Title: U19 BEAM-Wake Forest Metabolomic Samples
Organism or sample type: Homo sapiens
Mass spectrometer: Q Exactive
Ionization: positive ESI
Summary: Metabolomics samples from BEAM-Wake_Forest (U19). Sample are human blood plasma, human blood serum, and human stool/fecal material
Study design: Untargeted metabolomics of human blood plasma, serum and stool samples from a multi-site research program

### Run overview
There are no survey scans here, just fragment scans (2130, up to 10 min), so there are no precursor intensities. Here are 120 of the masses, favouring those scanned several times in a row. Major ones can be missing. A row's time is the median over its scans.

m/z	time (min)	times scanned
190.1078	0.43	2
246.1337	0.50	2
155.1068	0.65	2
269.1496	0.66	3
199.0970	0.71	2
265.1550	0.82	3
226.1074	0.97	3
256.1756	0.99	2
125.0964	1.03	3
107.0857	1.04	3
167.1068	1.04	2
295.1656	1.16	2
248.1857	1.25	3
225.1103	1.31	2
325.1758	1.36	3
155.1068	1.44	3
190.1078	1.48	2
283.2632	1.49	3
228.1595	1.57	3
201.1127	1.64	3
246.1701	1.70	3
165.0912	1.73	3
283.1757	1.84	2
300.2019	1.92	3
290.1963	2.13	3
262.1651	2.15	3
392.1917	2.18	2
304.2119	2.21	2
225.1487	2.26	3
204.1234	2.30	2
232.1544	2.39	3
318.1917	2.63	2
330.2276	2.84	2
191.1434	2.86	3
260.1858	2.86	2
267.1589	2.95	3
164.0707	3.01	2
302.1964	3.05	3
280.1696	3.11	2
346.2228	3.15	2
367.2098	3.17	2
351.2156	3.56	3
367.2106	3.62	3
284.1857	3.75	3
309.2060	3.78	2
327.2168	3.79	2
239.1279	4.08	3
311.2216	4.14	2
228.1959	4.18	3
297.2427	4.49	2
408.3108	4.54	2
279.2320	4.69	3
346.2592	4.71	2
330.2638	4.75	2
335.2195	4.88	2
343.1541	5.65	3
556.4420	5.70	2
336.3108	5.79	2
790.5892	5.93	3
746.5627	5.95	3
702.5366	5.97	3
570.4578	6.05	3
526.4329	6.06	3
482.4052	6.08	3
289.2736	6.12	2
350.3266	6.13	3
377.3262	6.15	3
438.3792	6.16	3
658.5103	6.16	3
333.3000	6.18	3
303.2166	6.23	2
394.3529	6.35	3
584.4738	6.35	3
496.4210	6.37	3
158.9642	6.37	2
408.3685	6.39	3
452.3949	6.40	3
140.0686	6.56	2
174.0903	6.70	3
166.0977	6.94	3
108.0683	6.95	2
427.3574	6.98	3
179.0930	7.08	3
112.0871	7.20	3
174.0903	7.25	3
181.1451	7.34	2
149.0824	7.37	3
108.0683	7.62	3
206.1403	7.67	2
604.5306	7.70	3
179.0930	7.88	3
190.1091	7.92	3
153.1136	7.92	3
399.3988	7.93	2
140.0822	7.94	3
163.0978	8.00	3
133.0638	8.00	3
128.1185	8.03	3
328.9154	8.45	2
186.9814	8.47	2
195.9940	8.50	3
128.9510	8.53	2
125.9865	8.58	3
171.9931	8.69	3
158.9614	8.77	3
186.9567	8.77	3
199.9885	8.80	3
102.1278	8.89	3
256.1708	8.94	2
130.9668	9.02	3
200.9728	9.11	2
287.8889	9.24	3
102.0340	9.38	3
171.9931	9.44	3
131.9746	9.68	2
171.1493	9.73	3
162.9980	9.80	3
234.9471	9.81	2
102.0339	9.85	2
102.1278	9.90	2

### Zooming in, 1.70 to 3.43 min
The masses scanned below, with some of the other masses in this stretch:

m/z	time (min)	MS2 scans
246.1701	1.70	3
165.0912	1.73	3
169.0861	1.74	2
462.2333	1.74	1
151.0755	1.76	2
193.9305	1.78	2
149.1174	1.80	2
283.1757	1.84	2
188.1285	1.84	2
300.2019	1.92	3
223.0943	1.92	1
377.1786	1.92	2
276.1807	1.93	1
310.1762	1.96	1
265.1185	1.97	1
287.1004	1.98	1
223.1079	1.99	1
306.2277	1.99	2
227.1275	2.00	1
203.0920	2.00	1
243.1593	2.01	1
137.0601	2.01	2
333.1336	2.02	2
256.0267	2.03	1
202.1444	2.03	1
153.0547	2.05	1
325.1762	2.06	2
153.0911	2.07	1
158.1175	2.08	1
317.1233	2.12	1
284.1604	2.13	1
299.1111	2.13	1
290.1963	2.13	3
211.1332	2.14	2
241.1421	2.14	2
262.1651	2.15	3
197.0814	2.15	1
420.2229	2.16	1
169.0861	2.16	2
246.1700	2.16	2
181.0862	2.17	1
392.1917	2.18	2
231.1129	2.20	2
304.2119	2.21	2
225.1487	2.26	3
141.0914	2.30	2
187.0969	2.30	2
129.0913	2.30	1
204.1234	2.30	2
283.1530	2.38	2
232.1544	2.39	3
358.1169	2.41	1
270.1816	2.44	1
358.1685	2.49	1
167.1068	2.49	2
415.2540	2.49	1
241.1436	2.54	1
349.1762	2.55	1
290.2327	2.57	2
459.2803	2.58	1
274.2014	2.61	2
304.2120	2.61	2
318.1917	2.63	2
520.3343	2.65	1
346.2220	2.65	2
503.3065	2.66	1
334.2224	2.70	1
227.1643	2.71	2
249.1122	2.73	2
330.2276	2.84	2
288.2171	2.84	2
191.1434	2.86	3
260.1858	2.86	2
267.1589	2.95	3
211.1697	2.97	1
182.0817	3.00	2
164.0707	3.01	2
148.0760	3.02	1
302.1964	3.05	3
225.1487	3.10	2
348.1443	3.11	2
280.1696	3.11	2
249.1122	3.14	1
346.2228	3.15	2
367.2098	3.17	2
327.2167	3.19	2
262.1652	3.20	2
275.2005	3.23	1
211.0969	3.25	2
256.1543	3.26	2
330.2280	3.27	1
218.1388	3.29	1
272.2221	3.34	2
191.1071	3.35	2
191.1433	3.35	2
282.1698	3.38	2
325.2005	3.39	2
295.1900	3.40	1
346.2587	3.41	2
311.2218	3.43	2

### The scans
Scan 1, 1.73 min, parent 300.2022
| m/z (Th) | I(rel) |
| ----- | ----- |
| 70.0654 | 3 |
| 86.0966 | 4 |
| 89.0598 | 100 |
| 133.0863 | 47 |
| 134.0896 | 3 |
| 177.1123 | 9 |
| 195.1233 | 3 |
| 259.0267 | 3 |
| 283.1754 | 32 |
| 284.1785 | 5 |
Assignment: [M+NH4]+ of C12H26O7; best candidate, uncertain: Hexaethylene glycol, OCCOCCOCCOCCOCCOCCO. Estimated probability 0.70. Likely class: Organooxygen compounds.
Annotated peaks: m/z 283.1754 C12H27O7+ loss of NH3 | m/z 133.0863 C6H13O3+ | m/z 89.0598 C4H9O2+
Possible structures for C12H26O7 [M+NH4]+ (probability): Hexaethylene glycol, OCCOCCOCCOCCOCCOCCO 0.70 | none of these 0.30

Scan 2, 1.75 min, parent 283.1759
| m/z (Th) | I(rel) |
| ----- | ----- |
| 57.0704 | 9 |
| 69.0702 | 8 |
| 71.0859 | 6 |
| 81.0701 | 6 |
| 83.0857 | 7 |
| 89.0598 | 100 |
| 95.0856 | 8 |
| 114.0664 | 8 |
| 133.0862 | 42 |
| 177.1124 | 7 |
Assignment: Comes out with scan 1, and together they fit one molecule, C12H26O7, as [M+NH4]+ there and [M+H]+ here. [M+H]+ of C12H26O7; best candidate, uncertain: Hexaethylene glycol, OCCOCCOCCOCCOCCOCCO. Estimated probability 0.58. Likely class: Organooxygen compounds.
Annotated peaks: m/z 177.1124 C8H17O4+ | m/z 133.0862 C6H13O3+ | m/z 95.0856 C7H11+ | m/z 89.0598 C4H9O2+ | m/z 83.0857 C6H11+ | m/z 81.0701 C6H9+ | m/z 71.0859 C5H11+ | m/z 69.0702 C5H9+ | m/z 57.0704 C4H9+
Possible structures for C12H26O7 [M+H]+ (probability): Hexaethylene glycol, OCCOCCOCCOCCOCCOCCO 0.58 | none of these 0.42

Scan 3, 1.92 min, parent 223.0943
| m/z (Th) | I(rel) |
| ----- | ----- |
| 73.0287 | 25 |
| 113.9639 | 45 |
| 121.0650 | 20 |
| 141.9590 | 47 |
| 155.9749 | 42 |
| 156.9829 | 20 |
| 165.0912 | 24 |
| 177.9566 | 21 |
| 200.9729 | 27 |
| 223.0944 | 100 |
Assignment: Tentative composition C10H16NaO4+.

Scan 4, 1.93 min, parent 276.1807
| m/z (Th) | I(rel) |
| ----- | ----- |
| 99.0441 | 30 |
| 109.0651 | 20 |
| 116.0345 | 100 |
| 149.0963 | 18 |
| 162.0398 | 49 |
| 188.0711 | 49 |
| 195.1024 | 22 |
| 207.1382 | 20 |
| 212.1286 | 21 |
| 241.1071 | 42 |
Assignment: Tentative composition C13H26NO5+. Estimated probability 0.61.
Annotated peaks: m/z 212.1286 C11H18NO3+ | m/z 195.1024 C11H15O3+ | m/z 162.0398 C5H8NO5+ | m/z 149.0963 C10H13O+ | m/z 116.0345 C4H6NO3+ | m/z 109.0651 C7H9O+ | m/z 99.0441 C5H7O2+

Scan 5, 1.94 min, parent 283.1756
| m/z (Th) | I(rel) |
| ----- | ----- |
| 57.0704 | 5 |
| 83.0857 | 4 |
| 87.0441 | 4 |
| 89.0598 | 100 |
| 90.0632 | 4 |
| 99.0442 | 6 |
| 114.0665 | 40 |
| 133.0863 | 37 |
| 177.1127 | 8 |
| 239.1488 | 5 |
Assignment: This mass peaks at the same time as that of scan 1, and the two masses fit one molecule, C12H26O7, as [M+NH4]+ there and [M+H]+ here. [M+H]+ of C12H26O7, probably Hexaethylene glycol, OCCOCCOCCOCCOCCOCCO. Estimated probability 0.79.
Annotated peaks: m/z 239.1488 C10H23O6+ loss of C2H4O | m/z 177.1127 C8H17O4+ (*CCOCCOCCOCCO) | m/z 133.0863 C6H13O3+ (*CCOCCOCCO) | m/z 99.0442 C5H7O2+ | m/z 89.0598 C4H9O2+ (*CCOCCO) | m/z 87.0441 C4H7O2+ | m/z 83.0857 C6H11+ | m/z 57.0704 C4H9+
Possible structures for C12H26O7 [M+H]+ (probability): Hexaethylene glycol, OCCOCCOCCOCCOCCOCCO 0.79 | none of these 0.21

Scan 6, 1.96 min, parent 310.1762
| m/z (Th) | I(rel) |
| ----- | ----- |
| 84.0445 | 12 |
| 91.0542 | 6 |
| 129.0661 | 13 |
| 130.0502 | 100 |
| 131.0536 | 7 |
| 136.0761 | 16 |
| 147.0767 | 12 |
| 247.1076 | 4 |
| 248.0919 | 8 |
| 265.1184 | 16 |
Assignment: Tentative composition C15H24N3O4+. Estimated probability 0.89. Likely class: Carboxylic acids and derivatives.
Annotated peaks: m/z 265.1184 C13H17N2O4+ loss of C2H7N | m/z 247.1076 C13H15N2O3+ | m/z 147.0767 C5H11N2O3+ | m/z 136.0761 C8H10NO+ | m/z 130.0502 C5H8NO3+ | m/z 129.0661 C5H9N2O2+ | m/z 91.0542 C7H7+ | m/z 84.0445 C4H6NO+

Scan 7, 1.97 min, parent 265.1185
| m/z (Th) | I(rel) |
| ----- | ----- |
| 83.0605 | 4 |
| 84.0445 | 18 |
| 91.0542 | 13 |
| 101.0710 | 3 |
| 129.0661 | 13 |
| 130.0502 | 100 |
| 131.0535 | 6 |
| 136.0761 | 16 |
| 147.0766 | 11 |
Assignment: Putatively Phenylacetylglutamine (C13H16N2O4, [M+H]+): NC(=O)CCC(NC(=O)Cc1ccccc1)C(=O)O. Class: Organic acids and derivatives > Carboxylic acids and derivatives.
Annotated peaks: m/z 147.0766 C5H11N2O3+ (*NC(CCC(N)=O)C(=O)O) | m/z 136.0761 C8H10NO+ (*NC(=O)Cc1ccccc1) | m/z 130.0502 C5H8NO3+ (*C(CCC(N)=O)C(=O)O) | m/z 129.0661 C5H9N2O2+ | m/z 101.0710 C4H9N2O+ | m/z 91.0542 C7H7+ benzyl/tropylium | m/z 84.0445 C4H6NO+ | m/z 83.0605 C4H7N2+

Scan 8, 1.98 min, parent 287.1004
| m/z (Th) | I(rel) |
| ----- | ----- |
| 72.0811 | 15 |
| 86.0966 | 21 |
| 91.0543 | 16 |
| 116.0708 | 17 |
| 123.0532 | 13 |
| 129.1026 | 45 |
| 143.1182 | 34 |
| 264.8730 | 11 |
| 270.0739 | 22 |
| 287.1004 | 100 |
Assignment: Appears at about the same time as scan 7, and the two masses fit one molecule, C13H16N2O4, as [M+H]+ there and [M+Na]+ here. [M+Na]+ of C13H16N2O4; best candidate, uncertain: Phenylacetylglutamine, NC(=O)CCC(NC(=O)Cc1ccccc1)C(=O)O. Estimated probability 0.63. Likely class: Carboxylic acids and derivatives.
Annotated peaks: m/z 287.1004 precursor | m/z 270.0739 C13H13NNaO4+ loss of NH3 | m/z 129.1026 C6H13N2O+ | m/z 123.0532 C4H8N2NaO+ | m/z 116.0708 C5H10NO2+ | m/z 91.0543 C7H7+ | m/z 86.0966 C5H12N+ | m/z 72.0811 C4H10N+
Possible structures for C13H16N2O4 [M+Na]+ (probability): Phenylacetylglutamine, NC(=O)CCC(NC(=O)Cc1ccccc1)C(=O)O 0.63 | none of these 0.37

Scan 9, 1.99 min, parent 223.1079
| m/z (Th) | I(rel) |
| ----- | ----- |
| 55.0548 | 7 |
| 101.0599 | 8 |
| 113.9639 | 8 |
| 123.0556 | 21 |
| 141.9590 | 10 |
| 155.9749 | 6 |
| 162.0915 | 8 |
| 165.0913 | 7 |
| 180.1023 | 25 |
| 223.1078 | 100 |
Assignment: Likely formula C11H14N2O3 ([M+H]+, ion C11H15N2O3+). Estimated probability 0.82.
Annotated peaks: m/z 223.1078 precursor | m/z 180.1023 C10H14NO2+ loss of HNCO | m/z 165.0913 C10H13O2+ loss of CH2N2O | m/z 162.0915 C10H12NO+ loss of CH3NO2 | m/z 123.0556 C6H7N2O+ | m/z 101.0599 C5H9O2+ | m/z 55.0548 C4H7+

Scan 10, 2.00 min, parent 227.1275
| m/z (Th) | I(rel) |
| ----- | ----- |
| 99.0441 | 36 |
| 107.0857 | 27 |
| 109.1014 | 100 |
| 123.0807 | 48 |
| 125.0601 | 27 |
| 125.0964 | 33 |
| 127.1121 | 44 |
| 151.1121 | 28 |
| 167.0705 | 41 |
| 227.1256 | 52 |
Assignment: Tentative formulas, best first: C12H19O4+ 0.83. Assuming C12H19O4+: fragments: 167.0705 C9H11O3+, 151.1121 C10H15O+, 127.1121 C8H15O+, 125.0964 C8H13O+, 125.0601 C7H9O2+, 123.0807 C8H11O+, 109.1014 C8H13+, 107.0857 C8H11+, 99.0441 C5H7O2+. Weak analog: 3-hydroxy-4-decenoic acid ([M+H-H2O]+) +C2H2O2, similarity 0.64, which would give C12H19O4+.

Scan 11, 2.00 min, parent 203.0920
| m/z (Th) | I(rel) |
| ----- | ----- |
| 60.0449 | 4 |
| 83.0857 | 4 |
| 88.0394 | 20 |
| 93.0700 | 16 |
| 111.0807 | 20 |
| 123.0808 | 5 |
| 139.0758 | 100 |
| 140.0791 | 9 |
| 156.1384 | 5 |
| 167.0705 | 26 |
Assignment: Likely formula C9H14O5 ([M+H]+, ion C9H15O5+). Estimated probability 0.86.
Annotated peaks: m/z 167.0705 C9H11O3+ loss of 2 H2O | m/z 139.0758 C8H11O2+ loss of CH2O2 + H2O | m/z 123.0808 C8H11O+ loss of CH4O4 | m/z 111.0807 C7H11O+ loss of C2H4O4 | m/z 93.0700 C7H9+ | m/z 83.0857 C6H11+

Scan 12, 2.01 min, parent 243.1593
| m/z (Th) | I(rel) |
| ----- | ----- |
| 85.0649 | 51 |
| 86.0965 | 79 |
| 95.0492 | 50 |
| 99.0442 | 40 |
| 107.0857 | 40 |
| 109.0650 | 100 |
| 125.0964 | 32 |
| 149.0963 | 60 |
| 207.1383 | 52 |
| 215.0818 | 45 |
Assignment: Neutral losses: 2 H2O to 207.1383. Low-mass fragments fit 125.0964 C8H13O+, 109.0650 C7H9O+, 107.0857 C8H11+, 99.0442 C5H7O2+, 95.0492 C6H7O+, 86.0965 C5H12N+, 85.0649 C5H9O+. Commonly read as 86.0965 (leucine or isoleucine immonium), though other structures fit.

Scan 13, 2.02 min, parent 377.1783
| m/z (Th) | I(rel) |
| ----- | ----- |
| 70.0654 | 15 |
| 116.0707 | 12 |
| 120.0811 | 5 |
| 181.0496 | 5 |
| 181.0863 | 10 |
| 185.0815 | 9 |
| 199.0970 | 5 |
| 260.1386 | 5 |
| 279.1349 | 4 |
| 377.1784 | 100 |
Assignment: Low-mass fragments fit 120.0811 C8H10N+, 116.0707 C5H10NO2+, 70.0654 C4H8N+. Commonly read as 120.0811 (phenylalanine immonium), 70.0654 (proline immonium), though other structures fit.

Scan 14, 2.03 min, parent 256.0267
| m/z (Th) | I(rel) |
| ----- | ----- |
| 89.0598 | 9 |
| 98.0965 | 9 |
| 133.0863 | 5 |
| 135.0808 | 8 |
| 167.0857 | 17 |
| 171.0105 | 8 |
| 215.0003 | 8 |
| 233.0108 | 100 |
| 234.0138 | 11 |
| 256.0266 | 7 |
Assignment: Likely iron adduct ion: FeC9H14NO4+. This scan alone may not settle the call. Estimated probability 0.82.

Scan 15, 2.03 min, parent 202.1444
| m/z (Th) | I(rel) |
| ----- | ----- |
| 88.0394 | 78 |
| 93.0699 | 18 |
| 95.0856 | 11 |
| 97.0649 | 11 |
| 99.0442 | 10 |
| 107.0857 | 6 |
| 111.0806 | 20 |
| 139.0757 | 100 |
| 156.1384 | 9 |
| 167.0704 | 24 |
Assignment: Tentative composition C10H20NO3+. Estimated probability 0.81.
Annotated peaks: m/z 156.1384 C9H18NO+ loss of CH2O2 | m/z 139.0757 C8H11O2+ | m/z 111.0806 C7H11O+ loss of C3H9NO2 | m/z 107.0857 C8H11+ | m/z 99.0442 C5H7O2+ | m/z 97.0649 C6H9O+ | m/z 95.0856 C7H11+ | m/z 93.0699 C7H9+ | m/z 88.0394 C3H6NO2+

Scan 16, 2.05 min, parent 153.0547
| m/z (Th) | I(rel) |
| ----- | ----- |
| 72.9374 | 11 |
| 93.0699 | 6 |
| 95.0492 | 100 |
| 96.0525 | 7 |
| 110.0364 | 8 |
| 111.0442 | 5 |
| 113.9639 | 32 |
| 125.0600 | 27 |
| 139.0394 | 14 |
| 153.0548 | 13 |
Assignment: Likely formula C8H8O3 ([M+H]+, ion C8H9O3+). Estimated probability 0.83.
Annotated peaks: m/z 153.0548 precursor | m/z 139.0394 C7H7O3+ loss of CH2 | m/z 125.0600 C7H9O2+ loss of CO | m/z 111.0442 C6H7O2+ loss of C2H2O | m/z 95.0492 C6H7O+ loss of C2H2O2

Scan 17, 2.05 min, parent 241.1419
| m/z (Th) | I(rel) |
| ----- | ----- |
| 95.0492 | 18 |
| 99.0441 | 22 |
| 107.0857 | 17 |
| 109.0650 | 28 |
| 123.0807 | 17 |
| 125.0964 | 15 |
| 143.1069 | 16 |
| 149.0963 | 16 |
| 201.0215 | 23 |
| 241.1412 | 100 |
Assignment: Low-mass fragments fit 149.0963 C10H13O+, 143.1069 C8H15O2+, 125.0964 C8H13O+, 123.0807 C8H11O+, 109.0650 C7H9O+, 107.0857 C8H11+, 99.0441 C5H7O2+, 95.0492 C6H7O+.

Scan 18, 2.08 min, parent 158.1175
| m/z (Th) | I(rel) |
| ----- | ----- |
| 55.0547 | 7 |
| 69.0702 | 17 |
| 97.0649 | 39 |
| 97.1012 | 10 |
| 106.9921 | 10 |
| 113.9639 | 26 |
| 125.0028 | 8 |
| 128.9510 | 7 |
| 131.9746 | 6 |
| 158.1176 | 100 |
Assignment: Likely formula C8H15NO2 ([M+H]+, ion C8H16NO2+). Estimated probability 0.83.
Annotated peaks: m/z 158.1176 precursor | m/z 97.1012 C7H13+ loss of CH3NO2 | m/z 97.0649 C6H9O+ loss of C2H7NO | m/z 69.0702 C5H9+ loss of C3H7NO2 | m/z 55.0547 C4H7+

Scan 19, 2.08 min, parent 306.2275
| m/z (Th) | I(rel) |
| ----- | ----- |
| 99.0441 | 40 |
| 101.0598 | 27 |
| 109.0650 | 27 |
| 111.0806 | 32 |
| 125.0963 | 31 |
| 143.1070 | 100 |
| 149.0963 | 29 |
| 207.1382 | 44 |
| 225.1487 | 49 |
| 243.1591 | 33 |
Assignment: Tentative composition C15H32NO5+. Estimated probability 0.78.
Annotated peaks: m/z 243.1591 C13H23O4+ | m/z 225.1487 C13H21O3+ | m/z 207.1382 C13H19O2+ | m/z 149.0963 C10H13O+ | m/z 143.1070 C8H15O2+ | m/z 125.0963 C8H13O+ | m/z 111.0806 C7H11O+ | m/z 109.0650 C7H9O+ | m/z 101.0598 C5H9O2+ | m/z 99.0441 C5H7O2+

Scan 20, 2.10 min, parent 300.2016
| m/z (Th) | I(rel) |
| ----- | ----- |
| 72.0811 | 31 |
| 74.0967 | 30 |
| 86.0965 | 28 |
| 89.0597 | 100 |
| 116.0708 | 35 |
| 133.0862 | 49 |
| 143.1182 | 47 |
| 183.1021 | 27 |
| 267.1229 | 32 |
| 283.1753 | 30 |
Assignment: Elutes with scan 5, and the two masses fit one molecule, C12H26O7, as [M+H]+ there and [M+NH4]+ here. That would make the ion C12H30NO7+.
Annotated peaks: m/z 283.1753 C12H27O7+ loss of NH3 | m/z 183.1021 C10H15O3+ | m/z 133.0862 C6H13O3+ | m/z 116.0708 C5H10NO2+ | m/z 89.0597 C4H9O2+ | m/z 86.0965 C5H12N+ | m/z 74.0967 C4H12N+ | m/z 72.0811 C4H10N+

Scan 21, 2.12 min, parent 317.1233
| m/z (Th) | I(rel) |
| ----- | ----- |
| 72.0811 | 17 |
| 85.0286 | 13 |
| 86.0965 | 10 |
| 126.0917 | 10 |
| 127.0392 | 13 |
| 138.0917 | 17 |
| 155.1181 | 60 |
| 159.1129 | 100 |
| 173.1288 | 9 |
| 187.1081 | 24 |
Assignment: Tentative composition C14H21O8+. This scan alone may not settle the call. Some main peaks are unassigned, so the spectrum may be mixed.

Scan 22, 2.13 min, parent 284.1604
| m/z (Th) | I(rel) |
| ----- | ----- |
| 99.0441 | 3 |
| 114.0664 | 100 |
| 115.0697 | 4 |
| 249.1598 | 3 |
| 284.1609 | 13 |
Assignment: Low-mass fragments fit 114.0664 C4H8N3O+. Tentative formulas, best first: C13H22N3O4+ 0.50. The first would be C13H21N3O4 as [M+H]+.

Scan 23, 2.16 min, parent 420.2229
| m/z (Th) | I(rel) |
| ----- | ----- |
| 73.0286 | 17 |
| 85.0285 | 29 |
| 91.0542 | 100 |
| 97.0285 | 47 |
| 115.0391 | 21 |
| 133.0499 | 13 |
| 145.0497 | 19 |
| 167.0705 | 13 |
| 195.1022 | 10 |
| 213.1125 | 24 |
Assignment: Likely formula C19H30O9 ([M+NH4]+, ion C19H34NO9+). Estimated probability 0.91.
Annotated peaks: m/z 213.1125 C11H17O4+ | m/z 195.1022 C11H15O3+ | m/z 167.0705 C9H11O3+ | m/z 145.0497 C6H9O4+ | m/z 133.0499 C5H9O4+ | m/z 115.0391 C5H7O3+ | m/z 97.0285 C5H5O2+ | m/z 91.0542 C7H7+ | m/z 85.0285 C4H5O2+ | m/z 73.0286 C3H5O2+

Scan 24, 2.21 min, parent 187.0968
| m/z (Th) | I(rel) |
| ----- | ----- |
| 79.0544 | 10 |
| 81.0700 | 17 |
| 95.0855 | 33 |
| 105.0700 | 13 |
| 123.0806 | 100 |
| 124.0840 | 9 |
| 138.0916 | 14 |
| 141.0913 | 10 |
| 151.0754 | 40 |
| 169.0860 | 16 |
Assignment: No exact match. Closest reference: Azelaic acid, O=C(O)CCCCCCCC(=O)O ([M+H]+ 189.1121), shifted by -2.0157 (-H2). Formula C9H14O4, [M+H]+. The scaffold is a hypothesis.
Annotated peaks: m/z 169.0860 C9H13O3+ loss of H2O | m/z 151.0754 C9H11O2+ loss of 2 H2O | m/z 141.0913 C8H13O2+ loss of CH2O2 | m/z 123.0806 C8H11O+ loss of CH2O2 + H2O | m/z 105.0700 C8H9+ | m/z 95.0855 C7H11+ loss of C2H4O4 | m/z 81.0700 C6H9+ | m/z 79.0544 C6H7+

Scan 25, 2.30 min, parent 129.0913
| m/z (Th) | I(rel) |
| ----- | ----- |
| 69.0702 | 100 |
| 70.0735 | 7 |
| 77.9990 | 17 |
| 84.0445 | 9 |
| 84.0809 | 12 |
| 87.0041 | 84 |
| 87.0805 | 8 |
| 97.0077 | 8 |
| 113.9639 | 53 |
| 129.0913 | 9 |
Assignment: Neutral losses: C2H4O2 to 69.0702. Low-mass fragments fit 87.0805 C5H11O+, 84.0809 C5H10N+, 84.0445 C4H6NO+, 69.0702 C5H9+.

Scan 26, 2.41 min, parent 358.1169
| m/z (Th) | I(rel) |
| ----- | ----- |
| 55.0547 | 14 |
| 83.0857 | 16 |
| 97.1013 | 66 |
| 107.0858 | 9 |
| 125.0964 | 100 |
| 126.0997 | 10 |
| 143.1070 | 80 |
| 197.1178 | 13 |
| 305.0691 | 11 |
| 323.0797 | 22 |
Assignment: Neutral losses: H2O + NH3 to 323.0797. Tentative formulas, best first: C12H24NO9S+ 0.57. Assuming C12H24NO9S+: fragment formulas: 323.0797 C12H19O8S+, 305.0691 C12H17O7S+, 197.1178 C11H17O3+, 143.1070 C8H15O2+, 125.0964 C8H13O+, 107.0858 C8H11+, 97.1013 C7H13+, 83.0857 C6H11+, 55.0547 C4H7+.

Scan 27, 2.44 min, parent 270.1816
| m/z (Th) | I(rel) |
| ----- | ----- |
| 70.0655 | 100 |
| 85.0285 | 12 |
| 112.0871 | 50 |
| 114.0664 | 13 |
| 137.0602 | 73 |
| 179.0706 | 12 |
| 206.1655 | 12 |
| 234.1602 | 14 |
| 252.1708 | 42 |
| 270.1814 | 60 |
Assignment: Tentative composition C13H24N3O3+. Estimated probability 0.73.
Annotated peaks: m/z 270.1814 precursor | m/z 252.1708 C13H22N3O2+ loss of H2O | m/z 234.1602 C13H20N3O+ loss of 2 H2O | m/z 206.1655 C12H20N3+ loss of CH2O2 + H2O | m/z 137.0602 C8H9O2+ | m/z 114.0664 C4H8N3O+ | m/z 112.0871 C5H10N3+ | m/z 85.0285 C4H5O2+ | m/z 70.0655 C4H8N+

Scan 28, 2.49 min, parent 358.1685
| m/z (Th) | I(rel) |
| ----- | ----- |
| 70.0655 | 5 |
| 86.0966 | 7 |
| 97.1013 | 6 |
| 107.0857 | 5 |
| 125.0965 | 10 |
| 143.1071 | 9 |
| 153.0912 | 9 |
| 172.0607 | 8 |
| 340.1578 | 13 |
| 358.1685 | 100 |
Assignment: Tentative composition C17H28NO5S+. Estimated probability 0.83.
Annotated peaks: m/z 358.1685 precursor | m/z 340.1578 C17H26NO4S+ loss of H2O | m/z 172.0607 C7H10NO4+ | m/z 153.0912 C9H13O2+ | m/z 143.1071 C8H15O2+ | m/z 125.0965 C8H13O+ | m/z 107.0857 C8H11+ | m/z 97.1013 C7H13+ | m/z 86.0966 C5H12N+ | m/z 70.0655 C4H8N+

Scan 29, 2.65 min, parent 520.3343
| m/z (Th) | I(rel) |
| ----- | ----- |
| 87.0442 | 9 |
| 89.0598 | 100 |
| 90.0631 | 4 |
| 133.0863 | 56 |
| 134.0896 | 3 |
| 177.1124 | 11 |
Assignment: Level 2: undecaethylene glycol | C22H46O12 | [M+NH4]+ | OCCOCCOCCOCCOCCOCCOCCOCCOCCOCCOCCO. Belongs to Organic oxygen compounds > Organooxygen compounds.
Annotated peaks: m/z 177.1124 C8H17O4+ (*CCOCCOCCOCCO) | m/z 133.0863 C6H13O3+ (*CCOCCOCCO) | m/z 89.0598 C4H9O2+ (*CCOCCO) | m/z 87.0442 C4H7O2+

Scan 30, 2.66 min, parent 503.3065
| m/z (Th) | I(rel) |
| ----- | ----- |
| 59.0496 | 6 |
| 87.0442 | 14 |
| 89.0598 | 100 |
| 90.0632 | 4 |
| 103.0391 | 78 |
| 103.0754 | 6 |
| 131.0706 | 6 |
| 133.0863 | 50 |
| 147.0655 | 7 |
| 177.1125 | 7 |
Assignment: Comes out with scan 29, and the two masses fit one molecule, C22H46O12, as [M+NH4]+ there and [M+H]+ here. [M+H]+ of C22H46O12. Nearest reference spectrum undecaethylene glycol, OCCOCCOCCOCCOCCOCCOCCOCCOCCOCCOCCO; the fit is partial, so an isomer is as likely. (Organic oxygen compounds > Organooxygen compounds).
Annotated peaks: m/z 177.1125 C8H17O4+ | m/z 133.0863 C6H13O3+ | m/z 131.0706 C6H11O3+ | m/z 89.0598 C4H9O2+ | m/z 87.0442 C4H7O2+

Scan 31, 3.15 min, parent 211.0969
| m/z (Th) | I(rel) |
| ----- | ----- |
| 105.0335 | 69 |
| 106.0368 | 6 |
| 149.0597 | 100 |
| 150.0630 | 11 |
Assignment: Likely formula C11H14O4 ([M+H]+, ion C11H15O4+). Estimated probability 1.00. Likely class: Benzene and substituted derivatives.
Annotated peaks: m/z 149.0597 C9H9O2+ loss of C2H6O2 | m/z 105.0335 C7H5O+
Possible structures for C11H14O4 [M+H]+ (probability): 2-(2-Hydroxyethoxy)ethyl benzoate, O=C(OCCOCCO)c1ccccc1 0.60 | none of these 0.40

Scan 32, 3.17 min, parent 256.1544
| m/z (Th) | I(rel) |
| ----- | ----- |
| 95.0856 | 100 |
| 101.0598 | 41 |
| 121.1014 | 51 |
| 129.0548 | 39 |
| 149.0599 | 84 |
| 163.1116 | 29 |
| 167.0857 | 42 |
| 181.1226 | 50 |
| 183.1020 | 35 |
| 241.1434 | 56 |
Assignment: Composition C13H22NO4+; not identified further. Estimated probability 0.98. Likely class: Benzene and substituted derivatives.
Annotated peaks: m/z 183.1020 C10H15O3+ loss of C3H7NO | m/z 181.1226 C11H17O2+ loss of C2H5NO2 | m/z 167.0857 C13H11+ | m/z 163.1116 C11H15O+ loss of C2H7NO3 | m/z 129.0548 C6H9O3+ | m/z 121.1014 C9H13+ | m/z 101.0598 C5H9O2+ | m/z 95.0856 C7H11+

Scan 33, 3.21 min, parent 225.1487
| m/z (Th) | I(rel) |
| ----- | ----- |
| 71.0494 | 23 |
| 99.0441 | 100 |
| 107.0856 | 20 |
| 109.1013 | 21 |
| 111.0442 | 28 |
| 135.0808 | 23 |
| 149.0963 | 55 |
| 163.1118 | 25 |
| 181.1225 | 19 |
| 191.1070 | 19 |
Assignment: Composition C13H21O3+; not identified further. Estimated probability 1.00.
Annotated peaks: m/z 191.1070 C12H15O2+ | m/z 181.1225 C11H17O2+ loss of C2H4O | m/z 163.1118 C11H15O+ loss of C2H6O2 | m/z 149.0963 C10H13O+ loss of C3H8O2 | m/z 135.0808 C9H11O+ loss of C4H10O2 | m/z 111.0442 C6H7O2+ | m/z 109.1013 C8H13+ | m/z 107.0856 C8H11+ | m/z 99.0441 C5H7O2+ | m/z 71.0494 C4H7O+

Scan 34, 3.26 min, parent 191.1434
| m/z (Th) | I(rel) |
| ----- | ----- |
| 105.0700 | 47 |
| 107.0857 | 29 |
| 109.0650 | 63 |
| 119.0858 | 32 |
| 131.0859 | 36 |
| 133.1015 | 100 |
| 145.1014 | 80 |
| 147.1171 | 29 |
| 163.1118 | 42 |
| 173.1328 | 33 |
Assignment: Composition C13H19O+; not identified further. Estimated probability 1.00.
Annotated peaks: m/z 173.1328 C13H17+ loss of H2O | m/z 163.1118 C11H15O+ loss of C2H4 | m/z 147.1171 C11H15+ loss of C2H4O | m/z 145.1014 C11H13+ loss of C2H6O | m/z 133.1015 C10H13+ loss of C3H6O | m/z 131.0859 C10H11+ loss of C3H8O | m/z 119.0858 C9H11+ loss of C4H8O | m/z 109.0650 C7H9O+ loss of C6H10 | m/z 107.0857 C8H11+ loss of C5H8O | m/z 105.0700 C8H9+ loss of C5H10O

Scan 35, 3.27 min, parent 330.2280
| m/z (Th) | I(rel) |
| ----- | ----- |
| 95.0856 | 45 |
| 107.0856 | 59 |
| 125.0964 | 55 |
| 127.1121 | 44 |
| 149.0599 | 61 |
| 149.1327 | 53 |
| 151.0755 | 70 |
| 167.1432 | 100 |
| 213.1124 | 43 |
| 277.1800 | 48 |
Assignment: Tentative composition C17H32NO5+. Estimated probability 0.81.
Annotated peaks: m/z 277.1800 C17H25O3+ loss of 2 H2O + NH3 | m/z 213.1124 C11H17O4+ | m/z 167.1432 C11H19O+ | m/z 151.0755 C9H11O2+ | m/z 149.1327 C11H17+ | m/z 149.0599 C9H9O2+ | m/z 127.1121 C8H15O+ | m/z 125.0964 C8H13O+ | m/z 107.0856 C8H11+ | m/z 95.0856 C7H11+

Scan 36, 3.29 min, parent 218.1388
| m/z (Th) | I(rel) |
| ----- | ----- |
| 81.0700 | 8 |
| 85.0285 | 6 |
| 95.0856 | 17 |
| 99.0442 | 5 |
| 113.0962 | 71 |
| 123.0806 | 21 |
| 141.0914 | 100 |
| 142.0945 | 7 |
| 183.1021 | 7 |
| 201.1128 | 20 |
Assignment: Composition C10H20NO4+; not identified further. Estimated probability 1.00.
Annotated peaks: m/z 201.1128 C10H17O4+ loss of NH3 | m/z 183.1021 C10H15O3+ loss of H2O + NH3 | m/z 141.0914 C8H13O2+ loss of C2H7NO2 | m/z 123.0806 C8H11O+ | m/z 113.0962 C7H13O+ | m/z 99.0442 C5H7O2+ | m/z 95.0856 C7H11+ | m/z 85.0285 C4H5O2+ | m/z 81.0700 C6H9+

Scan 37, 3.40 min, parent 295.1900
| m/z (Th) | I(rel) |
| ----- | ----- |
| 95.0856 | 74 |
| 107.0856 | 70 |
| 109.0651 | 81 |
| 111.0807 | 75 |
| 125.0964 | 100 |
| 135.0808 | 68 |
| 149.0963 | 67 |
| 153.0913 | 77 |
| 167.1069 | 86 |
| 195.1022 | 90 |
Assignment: Composition C17H27O4+; not identified further. Estimated probability 0.99.
Annotated peaks: m/z 195.1022 C11H15O3+ | m/z 167.1069 C10H15O2+ | m/z 153.0913 C9H13O2+ | m/z 149.0963 C10H13O+ | m/z 135.0808 C9H11O+ | m/z 125.0964 C8H13O+ | m/z 111.0807 C7H11O+ | m/z 109.0651 C7H9O+ | m/z 107.0856 C8H11+ | m/z 95.0856 C7H11+

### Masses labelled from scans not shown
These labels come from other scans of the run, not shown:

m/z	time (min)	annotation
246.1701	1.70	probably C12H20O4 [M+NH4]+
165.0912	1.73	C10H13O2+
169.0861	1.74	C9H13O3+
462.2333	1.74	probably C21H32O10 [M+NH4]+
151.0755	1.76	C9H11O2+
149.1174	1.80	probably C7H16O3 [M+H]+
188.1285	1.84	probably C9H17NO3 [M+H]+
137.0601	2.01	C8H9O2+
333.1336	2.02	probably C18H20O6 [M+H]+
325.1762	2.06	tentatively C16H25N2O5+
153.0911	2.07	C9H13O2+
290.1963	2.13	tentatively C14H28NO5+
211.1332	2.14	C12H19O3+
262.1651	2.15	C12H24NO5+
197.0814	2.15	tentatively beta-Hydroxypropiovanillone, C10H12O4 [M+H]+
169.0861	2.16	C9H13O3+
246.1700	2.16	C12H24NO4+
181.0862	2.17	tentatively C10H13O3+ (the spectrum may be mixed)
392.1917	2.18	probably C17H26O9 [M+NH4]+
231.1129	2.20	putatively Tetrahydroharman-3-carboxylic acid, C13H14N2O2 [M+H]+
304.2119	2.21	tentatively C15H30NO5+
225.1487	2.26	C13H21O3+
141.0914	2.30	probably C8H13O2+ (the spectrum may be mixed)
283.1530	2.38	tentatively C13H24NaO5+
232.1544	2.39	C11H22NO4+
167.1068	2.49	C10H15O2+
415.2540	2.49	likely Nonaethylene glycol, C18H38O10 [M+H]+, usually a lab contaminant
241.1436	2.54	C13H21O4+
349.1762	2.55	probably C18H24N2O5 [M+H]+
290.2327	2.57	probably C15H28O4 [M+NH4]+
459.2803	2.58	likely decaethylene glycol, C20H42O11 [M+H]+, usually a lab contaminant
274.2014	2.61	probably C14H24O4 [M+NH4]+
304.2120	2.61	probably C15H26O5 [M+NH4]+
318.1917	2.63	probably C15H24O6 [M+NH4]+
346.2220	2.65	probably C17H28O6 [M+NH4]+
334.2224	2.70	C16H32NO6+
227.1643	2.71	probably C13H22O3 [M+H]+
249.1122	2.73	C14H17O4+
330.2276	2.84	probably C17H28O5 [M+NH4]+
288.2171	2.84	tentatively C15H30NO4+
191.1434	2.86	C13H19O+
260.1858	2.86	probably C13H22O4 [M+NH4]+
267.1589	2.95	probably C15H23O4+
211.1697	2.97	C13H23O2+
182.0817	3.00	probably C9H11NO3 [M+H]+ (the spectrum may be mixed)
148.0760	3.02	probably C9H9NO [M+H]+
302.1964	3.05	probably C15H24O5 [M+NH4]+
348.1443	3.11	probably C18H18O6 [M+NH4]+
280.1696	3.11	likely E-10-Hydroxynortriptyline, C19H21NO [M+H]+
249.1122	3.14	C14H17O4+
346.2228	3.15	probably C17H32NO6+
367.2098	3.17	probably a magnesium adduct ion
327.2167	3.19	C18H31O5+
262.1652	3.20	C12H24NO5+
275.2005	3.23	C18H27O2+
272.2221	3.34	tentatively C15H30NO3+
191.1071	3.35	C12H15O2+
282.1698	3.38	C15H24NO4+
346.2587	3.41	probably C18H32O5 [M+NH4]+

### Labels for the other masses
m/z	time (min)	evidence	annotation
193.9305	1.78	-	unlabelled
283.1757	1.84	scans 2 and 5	likely Hexaethylene glycol, C12H26O7 [M+H]+, usually a lab contaminant
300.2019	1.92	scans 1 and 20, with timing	probably [M+NH4]+ of the molecule that gives 283.1757 (likely Hexaethylene glycol), usually a lab contaminant
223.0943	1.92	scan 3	tentatively C10H16NaO4+
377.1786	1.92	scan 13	unlabelled
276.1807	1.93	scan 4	tentatively C13H26NO5+
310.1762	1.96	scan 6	tentatively C15H24N3O4+
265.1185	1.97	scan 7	putatively Phenylacetylglutamine, C13H16N2O4 [M+H]+
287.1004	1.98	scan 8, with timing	probably [M+Na]+ of the molecule that gives 265.1185 (putatively Phenylacetylglutamine)
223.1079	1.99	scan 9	probably C11H14N2O3 [M+H]+
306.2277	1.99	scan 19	tentatively C15H32NO5+
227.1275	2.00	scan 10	unlabelled
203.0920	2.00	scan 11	probably C9H14O5 [M+H]+
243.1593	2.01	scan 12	unlabelled
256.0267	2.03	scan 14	probably an iron adduct ion
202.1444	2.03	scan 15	tentatively C10H20NO3+
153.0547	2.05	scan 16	probably C8H8O3 [M+H]+
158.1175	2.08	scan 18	probably C8H15NO2 [M+H]+
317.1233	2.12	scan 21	tentatively C14H21O8+ (the spectrum may be mixed)
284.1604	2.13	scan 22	unlabelled
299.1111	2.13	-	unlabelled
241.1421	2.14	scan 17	unlabelled
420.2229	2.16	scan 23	probably C19H30O9 [M+NH4]+
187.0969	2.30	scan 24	probably C9H14O4 [M+H]+
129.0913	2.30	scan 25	unlabelled
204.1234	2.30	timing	probably [M+NH4]+ of the molecule that gives 187.0969 (C9H14O4)
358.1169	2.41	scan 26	unlabelled
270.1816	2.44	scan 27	tentatively C13H24N3O3+
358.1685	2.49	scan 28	tentatively C17H28NO5S+
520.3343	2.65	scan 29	putatively undecaethylene glycol, C22H46O12 [M+NH4]+, usually a lab contaminant
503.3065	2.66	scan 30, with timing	probably [M+H]+ of the molecule that gives 520.3343 (putatively undecaethylene glycol), usually a lab contaminant
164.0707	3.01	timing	probably [M+H-H2O]+ of the molecule that gives 182.0817 (C9H11NO3)
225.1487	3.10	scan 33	C13H21O3+
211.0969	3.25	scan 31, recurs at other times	probably C11H14O4 [M+H]+ (perhaps background, or a peak's tail)
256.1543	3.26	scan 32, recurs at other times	C13H22NO4+ (perhaps background, or a peak's tail)
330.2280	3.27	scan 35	tentatively C17H32NO5+
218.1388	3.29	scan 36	C10H20NO4+
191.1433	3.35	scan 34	C13H19O+
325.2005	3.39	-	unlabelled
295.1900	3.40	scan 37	C17H27O4+
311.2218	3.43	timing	probably [M+H-H2O]+ of the molecule that gives 346.2587 (C18H32O5)

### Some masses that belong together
- At 1.84 min, 2 masses probably come from one molecule, likely Hexaethylene glycol (C12H26O7), usually a lab contaminant: 283.1757 [M+H]+ and 300.2019 [M+NH4]+.
- At 1.97 min, 2 masses probably come from one molecule, putatively Phenylacetylglutamine (C13H16N2O4): 265.1185 [M+H]+ and 287.1004 [M+Na]+.
- At 2.30 min, 2 masses probably come from one molecule, C9H14O4: 187.0969 [M+H]+ and 204.1234 [M+NH4]+.
- At 2.65 min, 2 masses probably come from one molecule, putatively undecaethylene glycol (C22H46O12), usually a lab contaminant: 520.3343 [M+NH4]+ and 503.3065 [M+H]+.
- At 3.00 min, 2 masses probably come from one molecule, C9H11NO3: 182.0817 [M+H]+ and 164.0707 [M+H-H2O]+.
- At 3.41 min, 2 masses probably come from one molecule, C18H32O5: 346.2587 [M+NH4]+ and 311.2218 [M+H-H2O]+.